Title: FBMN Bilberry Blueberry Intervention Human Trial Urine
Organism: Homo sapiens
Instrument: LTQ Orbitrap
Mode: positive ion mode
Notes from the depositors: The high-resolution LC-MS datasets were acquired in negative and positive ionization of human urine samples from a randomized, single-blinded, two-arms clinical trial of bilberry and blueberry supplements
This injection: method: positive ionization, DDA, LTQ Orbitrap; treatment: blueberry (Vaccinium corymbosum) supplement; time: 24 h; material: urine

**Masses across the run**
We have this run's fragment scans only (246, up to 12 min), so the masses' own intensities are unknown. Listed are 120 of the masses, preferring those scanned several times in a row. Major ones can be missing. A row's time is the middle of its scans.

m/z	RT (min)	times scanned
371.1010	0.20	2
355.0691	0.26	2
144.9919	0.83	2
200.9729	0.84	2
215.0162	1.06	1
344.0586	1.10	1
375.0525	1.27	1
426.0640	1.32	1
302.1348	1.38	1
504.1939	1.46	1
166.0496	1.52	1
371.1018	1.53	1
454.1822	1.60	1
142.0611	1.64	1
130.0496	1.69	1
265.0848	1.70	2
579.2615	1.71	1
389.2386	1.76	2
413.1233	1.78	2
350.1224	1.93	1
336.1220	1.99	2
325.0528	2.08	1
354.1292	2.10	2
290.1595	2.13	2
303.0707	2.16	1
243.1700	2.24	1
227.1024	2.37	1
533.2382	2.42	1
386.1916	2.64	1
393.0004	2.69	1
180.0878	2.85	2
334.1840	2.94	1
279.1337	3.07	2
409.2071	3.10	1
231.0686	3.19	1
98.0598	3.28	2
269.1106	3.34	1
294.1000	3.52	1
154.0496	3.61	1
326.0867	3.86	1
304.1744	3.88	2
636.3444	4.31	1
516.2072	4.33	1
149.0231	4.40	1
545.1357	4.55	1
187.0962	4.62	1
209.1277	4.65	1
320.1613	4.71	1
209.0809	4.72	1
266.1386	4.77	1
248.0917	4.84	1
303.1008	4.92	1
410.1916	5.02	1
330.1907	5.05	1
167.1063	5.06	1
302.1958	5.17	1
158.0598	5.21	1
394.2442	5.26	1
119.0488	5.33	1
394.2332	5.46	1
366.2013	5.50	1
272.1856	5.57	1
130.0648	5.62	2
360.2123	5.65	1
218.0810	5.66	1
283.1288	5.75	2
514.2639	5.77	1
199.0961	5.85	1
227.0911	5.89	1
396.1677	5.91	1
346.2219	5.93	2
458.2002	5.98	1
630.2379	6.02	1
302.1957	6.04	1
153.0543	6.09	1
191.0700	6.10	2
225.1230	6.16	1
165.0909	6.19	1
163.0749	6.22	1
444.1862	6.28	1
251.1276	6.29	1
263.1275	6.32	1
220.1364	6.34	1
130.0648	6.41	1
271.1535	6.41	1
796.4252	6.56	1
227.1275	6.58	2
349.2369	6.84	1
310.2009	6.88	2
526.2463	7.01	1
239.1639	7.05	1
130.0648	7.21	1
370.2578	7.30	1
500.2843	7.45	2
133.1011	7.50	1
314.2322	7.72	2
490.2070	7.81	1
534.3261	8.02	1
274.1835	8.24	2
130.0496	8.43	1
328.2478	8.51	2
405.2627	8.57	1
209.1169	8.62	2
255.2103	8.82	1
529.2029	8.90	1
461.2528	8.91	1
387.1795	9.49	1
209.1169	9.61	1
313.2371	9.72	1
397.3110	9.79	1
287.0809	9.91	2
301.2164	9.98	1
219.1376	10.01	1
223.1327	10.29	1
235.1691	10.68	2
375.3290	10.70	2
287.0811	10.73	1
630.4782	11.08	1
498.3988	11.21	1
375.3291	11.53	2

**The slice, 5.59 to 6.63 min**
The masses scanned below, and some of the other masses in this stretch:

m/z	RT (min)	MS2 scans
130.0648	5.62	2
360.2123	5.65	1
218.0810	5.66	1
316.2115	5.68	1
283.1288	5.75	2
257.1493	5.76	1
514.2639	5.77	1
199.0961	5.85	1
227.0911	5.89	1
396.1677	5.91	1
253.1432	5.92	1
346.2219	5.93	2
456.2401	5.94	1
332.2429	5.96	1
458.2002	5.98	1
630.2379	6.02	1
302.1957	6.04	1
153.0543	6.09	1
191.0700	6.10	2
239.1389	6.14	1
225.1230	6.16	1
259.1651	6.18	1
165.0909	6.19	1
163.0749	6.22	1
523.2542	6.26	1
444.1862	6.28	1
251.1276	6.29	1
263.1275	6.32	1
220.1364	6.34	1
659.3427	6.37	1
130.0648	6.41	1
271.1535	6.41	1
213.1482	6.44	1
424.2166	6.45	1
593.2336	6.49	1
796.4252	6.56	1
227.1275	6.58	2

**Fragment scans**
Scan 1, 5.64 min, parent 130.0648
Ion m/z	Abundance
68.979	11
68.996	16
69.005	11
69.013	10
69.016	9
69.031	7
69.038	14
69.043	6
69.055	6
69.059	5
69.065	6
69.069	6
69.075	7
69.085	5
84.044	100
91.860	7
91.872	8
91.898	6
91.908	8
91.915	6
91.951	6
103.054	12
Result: Neutral losses: HCN to 103.054.

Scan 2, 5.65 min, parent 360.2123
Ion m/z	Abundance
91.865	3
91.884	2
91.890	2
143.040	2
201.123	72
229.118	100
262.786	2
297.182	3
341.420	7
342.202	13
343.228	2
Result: Ion formula probably C16H30N3O6+. The call may need more than this one scan. Estimated probability 0.68.
Fragment ions:
- 201.123: C9H17N2O3+
- 229.118: C10H17N2O4+
- 342.202: C16H28N3O5+ (H2O lost)
Ranked candidates for C16H29N3O6 [M+H]+:
- Leu-Leu-Asp, CC(C)CC(N)C(=O)NC(CC(C)C)C(=O)NC(CC(=O)O)C(=O)O 0.07
- Ile-Ile-Asp, CCC(C)C(N)C(=O)NC(C(=O)NC(CC(=O)O)C(=O)O)C(C)CC 0.07
- Leu-Ile-Asp, CCC(C)C(NC(=O)C(N)CC(C)C)C(=O)NC(CC(=O)O)C(=O)O 0.06
- Ile-Leu-Asp, CCC(C)C(N)C(=O)NC(CC(C)C)C(=O)NC(CC(=O)O)C(=O)O 0.06
- not listed 0.74

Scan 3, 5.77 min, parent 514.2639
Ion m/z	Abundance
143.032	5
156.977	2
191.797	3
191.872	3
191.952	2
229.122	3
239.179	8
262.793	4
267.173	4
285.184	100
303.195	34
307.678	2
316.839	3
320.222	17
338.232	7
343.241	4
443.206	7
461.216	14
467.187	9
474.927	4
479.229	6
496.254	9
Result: Composition C25H40NO10+; not identified further. Estimated probability 1.00. Likely class: Organooxygen compounds.
Fragment ions:
- 239.179: C18H23+
- 285.184: C19H25O2+
- 303.195: C19H27O3+
- 320.222: C19H30NO3+
- 338.232: C19H32NO4+
- 443.206: C25H31O7+
- 461.216: C25H33O8+ (2 H2O + NH3 lost)
- 496.254: C25H38NO9+ (H2O lost)

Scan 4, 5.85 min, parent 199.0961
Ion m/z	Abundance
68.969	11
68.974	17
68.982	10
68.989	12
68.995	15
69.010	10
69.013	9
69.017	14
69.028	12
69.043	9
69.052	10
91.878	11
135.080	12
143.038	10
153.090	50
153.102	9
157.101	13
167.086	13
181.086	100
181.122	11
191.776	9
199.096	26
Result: Composition C10H15O4+; not identified further. Estimated probability 0.99.
Fragment ions:
- 135.080: C9H11O+ (CH2O2 + H2O lost)
- 153.090: C9H13O2+ (CH2O2 lost)
- 181.086: C10H13O3+ (H2O lost)
- 199.096: C10H15O4+ precursor

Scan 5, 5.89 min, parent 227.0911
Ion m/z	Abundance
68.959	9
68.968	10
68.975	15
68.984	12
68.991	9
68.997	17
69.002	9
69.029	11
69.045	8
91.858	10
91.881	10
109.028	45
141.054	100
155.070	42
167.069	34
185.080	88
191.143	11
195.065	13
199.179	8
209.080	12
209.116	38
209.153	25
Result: Composition C11H15O5+; not identified further. Estimated probability 0.99.
Fragment ions:
- 68.997: C3HO2+
- 109.028: C6H5O2+
- 141.054: C7H9O3+ (C4H6O2 lost)
- 155.070: C8H11O3+ (C3H4O2 lost)
- 167.069: C9H11O3+ (C2H4O2 lost)
- 185.080: C9H13O4+ (C2H2O lost)
- 195.065: C10H11O4+ (CH4O lost)
- 209.080: C11H13O4+ (H2O lost)
Ranked candidates for C11H14O5 [M+H]+:
- COC1=C2C(=O)C(C)COC2(C)OC(O)=C1 0.13
- not listed 0.87

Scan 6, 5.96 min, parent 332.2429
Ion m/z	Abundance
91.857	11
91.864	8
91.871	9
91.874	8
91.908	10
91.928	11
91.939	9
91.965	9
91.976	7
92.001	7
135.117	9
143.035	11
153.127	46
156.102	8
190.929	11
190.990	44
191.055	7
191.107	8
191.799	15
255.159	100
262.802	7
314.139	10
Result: Composition C17H34NO5+; not identified further. Estimated probability 0.90.
Fragment ions:
- 135.117: C10H15+
- 153.127: C10H17O+
- 156.102: C8H14NO2+
- 255.159: C14H23O4+

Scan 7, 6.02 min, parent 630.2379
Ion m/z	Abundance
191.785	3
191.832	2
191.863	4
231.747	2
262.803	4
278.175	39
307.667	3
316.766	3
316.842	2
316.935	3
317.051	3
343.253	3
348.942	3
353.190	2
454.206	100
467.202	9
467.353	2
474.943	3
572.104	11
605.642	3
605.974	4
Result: Ion formula probably C28H40NO15+. Estimated probability 0.68.
Fragment ions:
- 278.175: C16H24NO3+
- 454.206: C22H32NO9+

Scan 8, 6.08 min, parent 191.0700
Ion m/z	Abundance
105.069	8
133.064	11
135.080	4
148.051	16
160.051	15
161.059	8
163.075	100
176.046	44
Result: 3,4-Dimethoxycinnamic acid, C11H12O4, [M+H-H2O]+, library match (level 2). SMILES C(=Cc1ccc(OC)c(OC)c1)C(=O)O. Compound class: Phenylpropanoids and polyketides > Cinnamic acids and derivatives.
Fragment ions:
- 105.069: C8H9+ (C3H2O3 lost)
- 133.064: C9H9O+ (C2H2O2 lost)
- 135.080: C9H11O+ (C2O2 lost)
- 148.051: C9H8O2+•
- 160.051: C10H8O2+•
- 161.059: C10H9O2+ (CH2O lost)
- 163.075: C10H11O2+ (CO lost)
- 176.046: C10H8O3+•

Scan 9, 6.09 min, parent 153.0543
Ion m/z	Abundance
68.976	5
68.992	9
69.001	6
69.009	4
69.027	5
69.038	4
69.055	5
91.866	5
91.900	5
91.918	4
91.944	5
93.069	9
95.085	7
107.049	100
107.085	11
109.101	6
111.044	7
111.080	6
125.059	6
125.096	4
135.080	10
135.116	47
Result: Ion C8H9O3+, likely [M+H]+ of C8H8O3; structure open. Estimated probability 0.89.
Fragment ions:
- 107.049: C7H7O+ (CH2O2 lost)
- 111.044: C6H7O2+ (C2H2O lost)
- 125.059: C7H9O2+ (CO lost)
Ranked candidates for C8H8O3 [M+H]+:
- Mandelic acid, O=C(O)C(O)c1ccccc1 0.24
- not listed 0.76

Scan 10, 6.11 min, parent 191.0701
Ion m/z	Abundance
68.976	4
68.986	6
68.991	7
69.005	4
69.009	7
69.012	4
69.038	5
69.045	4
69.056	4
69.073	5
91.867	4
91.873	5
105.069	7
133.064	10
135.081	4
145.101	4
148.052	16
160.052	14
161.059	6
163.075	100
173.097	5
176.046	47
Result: [M+H-H2O]+ of C11H12O4, probably 3,4-Dimethoxycinnamic acid, COc1ccc(C=CC(=O)O)cc1OC. Estimated probability 0.88. Likely class: Cinnamic acids and derivatives.
Fragment ions:
- 105.069: C8H9+ (C3H2O3 lost)
- 133.064: C9H9O+ (C2H2O2 lost)
- 148.052: C9H8O2+•
- 160.052: C10H8O2+•
- 161.059: C10H9O2+ (CH2O lost)
- 163.075: C10H11O2+ (CO lost)
- 176.046: C10H8O3+•
Ranked candidates for C11H12O4 [M+H-H2O]+:
- 3,4-Dimethoxycinnamic acid, COc1ccc(C=CC(=O)O)cc1OC 0.88
- not listed 0.12

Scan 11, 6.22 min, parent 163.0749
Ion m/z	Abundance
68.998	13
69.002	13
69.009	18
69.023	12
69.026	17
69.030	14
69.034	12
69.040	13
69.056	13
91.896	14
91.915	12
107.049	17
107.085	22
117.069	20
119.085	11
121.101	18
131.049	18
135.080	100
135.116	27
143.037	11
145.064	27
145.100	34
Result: Ion formula probably C10H11O2+. Much of the strong signal is not assigned to this ion.

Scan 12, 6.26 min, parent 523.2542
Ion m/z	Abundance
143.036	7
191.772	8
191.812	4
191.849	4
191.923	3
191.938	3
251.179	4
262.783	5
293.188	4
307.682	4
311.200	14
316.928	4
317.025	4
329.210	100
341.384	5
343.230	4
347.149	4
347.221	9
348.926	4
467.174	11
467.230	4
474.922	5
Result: Ion C27H39O10+, likely [M+H]+ of C27H38O10; structure open. Estimated probability 0.71.
Fragment ions:
- 293.188: C21H25O+
- 311.200: C21H27O2+
- 329.210: C21H29O3+
- 347.149: C19H23O6+
- 347.221: C21H31O4+

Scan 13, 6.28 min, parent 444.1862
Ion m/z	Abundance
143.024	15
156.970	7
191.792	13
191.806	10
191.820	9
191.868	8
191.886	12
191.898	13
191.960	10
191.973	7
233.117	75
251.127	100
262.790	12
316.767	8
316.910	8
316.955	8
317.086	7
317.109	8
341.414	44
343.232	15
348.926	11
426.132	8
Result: Ion formula probably C20H30NO10+. Estimated probability 0.81.
Fragment ions:
- 233.117: C14H17O3+
- 251.127: C14H19O4+
- 317.086: C13H17O9+

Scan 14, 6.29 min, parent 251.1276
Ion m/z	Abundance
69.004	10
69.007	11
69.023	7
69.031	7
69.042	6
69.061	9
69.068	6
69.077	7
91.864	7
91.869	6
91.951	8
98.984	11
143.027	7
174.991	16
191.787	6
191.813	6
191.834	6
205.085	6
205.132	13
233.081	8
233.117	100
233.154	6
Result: Composition C14H19O4+; not identified further. Estimated probability 0.96.
Fragment ions:
- 205.085: C12H13O3+ (C2H6O lost)
- 233.117: C14H17O3+ (H2O lost)

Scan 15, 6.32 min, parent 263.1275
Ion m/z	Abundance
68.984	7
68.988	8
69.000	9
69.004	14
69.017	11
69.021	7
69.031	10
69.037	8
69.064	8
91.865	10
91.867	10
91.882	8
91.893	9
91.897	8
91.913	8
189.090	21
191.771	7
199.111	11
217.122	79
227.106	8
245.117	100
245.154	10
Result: Ion C15H19O4+, likely [M+H]+ of C15H18O4; structure open. Estimated probability 0.72.
Fragment ions:
- 189.090: C12H13O2+ (C3H6O2 lost)
- 199.111: C14H15O+ (CH2O2 + H2O lost)
- 217.122: C14H17O2+ (CH2O2 lost)
- 227.106: C15H15O2+ (2 H2O lost)
- 245.117: C15H17O3+ (H2O lost)

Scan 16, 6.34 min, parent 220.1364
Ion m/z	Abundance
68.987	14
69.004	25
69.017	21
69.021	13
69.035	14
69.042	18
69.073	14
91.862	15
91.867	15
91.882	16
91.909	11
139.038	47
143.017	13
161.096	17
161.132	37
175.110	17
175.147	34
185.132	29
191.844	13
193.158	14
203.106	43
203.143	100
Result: Composition C10H22NO2S+; not identified further. A better scan would help confirm this. Much of the strong signal is not assigned to this ion.

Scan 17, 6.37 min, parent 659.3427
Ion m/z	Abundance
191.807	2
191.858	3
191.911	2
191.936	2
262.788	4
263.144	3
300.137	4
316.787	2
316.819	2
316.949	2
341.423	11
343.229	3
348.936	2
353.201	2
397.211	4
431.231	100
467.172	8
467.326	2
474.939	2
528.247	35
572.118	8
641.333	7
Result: Candidate ion formulas, none certain: C37H47N4O7+ 0.16.

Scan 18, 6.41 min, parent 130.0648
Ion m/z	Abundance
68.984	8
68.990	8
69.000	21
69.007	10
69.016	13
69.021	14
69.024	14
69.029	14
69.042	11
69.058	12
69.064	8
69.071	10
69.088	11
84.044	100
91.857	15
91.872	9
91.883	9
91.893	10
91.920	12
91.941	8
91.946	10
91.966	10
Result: Ion formula probably C9H8N+. May be an in-source fragment. Much of the strong signal is not assigned to this ion.

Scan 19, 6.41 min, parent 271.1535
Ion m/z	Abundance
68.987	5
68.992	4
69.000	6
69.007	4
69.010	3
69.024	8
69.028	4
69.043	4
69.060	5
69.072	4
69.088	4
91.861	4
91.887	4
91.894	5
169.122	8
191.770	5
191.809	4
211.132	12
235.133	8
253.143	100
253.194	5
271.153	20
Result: Ion C14H23O5+, likely [M+H]+ of C14H22O5; structure open. Estimated probability 0.73.
Fragment ions:
- 169.122: C10H17O2+
- 211.132: C12H19O3+ (C2H4O2 lost)
- 235.133: C14H19O3+ (2 H2O lost)
- 253.143: C14H21O4+ (H2O lost)
- 271.153: C14H23O5+ precursor

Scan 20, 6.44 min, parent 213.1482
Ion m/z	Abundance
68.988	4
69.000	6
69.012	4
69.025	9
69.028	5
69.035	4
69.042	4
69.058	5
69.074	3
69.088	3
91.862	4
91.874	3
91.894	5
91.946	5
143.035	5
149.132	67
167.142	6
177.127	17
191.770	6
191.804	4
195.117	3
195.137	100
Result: Composition C12H21O3+; not identified further. A better scan would help confirm this. Estimated probability 0.90.
Fragment ions:
- 149.132: C11H17+ (CH2O2 + H2O lost)
- 167.142: C11H19O+ (CH2O2 lost)
- 177.127: C12H17O+ (2 H2O lost)
- 195.137: C12H19O2+ (H2O lost)

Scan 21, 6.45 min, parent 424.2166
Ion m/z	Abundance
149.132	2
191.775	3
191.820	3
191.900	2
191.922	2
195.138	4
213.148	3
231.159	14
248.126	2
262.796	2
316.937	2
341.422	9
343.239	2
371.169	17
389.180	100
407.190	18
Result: Ion C18H34NO10+, likely [M+NH4]+ of C18H30O10; structure open. Estimated probability 0.93.
Fragment ions:
- 195.138: C12H19O2+
- 231.159: C12H23O4+
- 371.169: C18H27O8+ (2 H2O + NH3 lost)
- 389.180: C18H29O9+ (H2O + NH3 lost)
- 407.190: C18H31O10+ (NH3 lost)

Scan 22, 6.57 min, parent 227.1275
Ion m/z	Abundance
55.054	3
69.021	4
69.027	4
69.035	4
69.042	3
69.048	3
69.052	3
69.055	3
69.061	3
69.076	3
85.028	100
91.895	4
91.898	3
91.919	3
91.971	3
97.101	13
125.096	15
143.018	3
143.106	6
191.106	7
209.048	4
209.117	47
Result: Ion C12H19O4+, likely [M+H]+ of C12H18O4; structure open. Estimated probability 0.84.
Fragment ions:
- 85.028: C4H5O2+
- 97.101: C7H13+
- 125.096: C8H13O+
- 143.106: C8H15O2+ (C4H4O2 lost)
- 191.106: C12H15O2+ (2 H2O lost)
- 209.117: C12H17O3+ (H2O lost)

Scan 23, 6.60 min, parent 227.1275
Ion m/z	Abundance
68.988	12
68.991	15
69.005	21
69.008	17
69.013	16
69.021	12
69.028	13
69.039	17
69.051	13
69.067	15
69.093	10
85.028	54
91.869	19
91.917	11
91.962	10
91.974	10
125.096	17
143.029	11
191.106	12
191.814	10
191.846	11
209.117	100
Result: Composition C12H19O4+; not identified further. Much of the strong signal is not assigned to this ion.

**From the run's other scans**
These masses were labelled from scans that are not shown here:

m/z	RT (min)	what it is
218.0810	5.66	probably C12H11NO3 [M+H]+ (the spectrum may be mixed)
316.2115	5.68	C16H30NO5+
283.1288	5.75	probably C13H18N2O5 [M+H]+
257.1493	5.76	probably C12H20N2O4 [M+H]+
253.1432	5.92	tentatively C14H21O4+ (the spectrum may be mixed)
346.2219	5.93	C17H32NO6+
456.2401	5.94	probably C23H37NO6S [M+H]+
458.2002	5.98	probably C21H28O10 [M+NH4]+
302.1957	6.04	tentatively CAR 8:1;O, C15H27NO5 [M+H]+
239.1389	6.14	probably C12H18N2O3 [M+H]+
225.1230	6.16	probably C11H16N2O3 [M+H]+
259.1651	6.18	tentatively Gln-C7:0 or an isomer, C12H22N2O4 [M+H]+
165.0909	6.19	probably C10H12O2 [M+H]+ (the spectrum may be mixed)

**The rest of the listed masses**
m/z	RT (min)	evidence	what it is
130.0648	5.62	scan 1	unknown
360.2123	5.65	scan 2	tentatively C16H30N3O6+
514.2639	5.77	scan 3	C25H40NO10+
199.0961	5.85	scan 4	C10H15O4+
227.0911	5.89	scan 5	C11H15O5+
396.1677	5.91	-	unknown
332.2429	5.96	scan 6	C17H34NO5+
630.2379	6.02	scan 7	tentatively C28H40NO15+
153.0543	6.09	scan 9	probably C8H8O3 [M+H]+
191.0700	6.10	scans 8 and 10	putatively 3,4-Dimethoxycinnamic acid, C11H12O4 [M+H-H2O]+
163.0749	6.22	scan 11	tentatively C10H11O2+ (the spectrum may be mixed)
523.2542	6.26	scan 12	probably C27H38O10 [M+H]+
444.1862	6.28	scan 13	tentatively C20H30NO10+
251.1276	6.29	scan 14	C14H19O4+
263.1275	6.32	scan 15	probably C15H18O4 [M+H]+
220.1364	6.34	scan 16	probably C10H22NO2S+ (the spectrum may be mixed)
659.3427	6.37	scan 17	unknown
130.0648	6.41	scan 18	tentatively C9H8N+ (the spectrum may be mixed)
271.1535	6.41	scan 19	probably C14H22O5 [M+H]+
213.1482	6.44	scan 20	probably C12H21O3+
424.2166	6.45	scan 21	probably C18H30O10 [M+NH4]+
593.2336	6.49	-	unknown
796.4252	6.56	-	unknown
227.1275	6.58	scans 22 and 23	probably C12H18O4 [M+H]+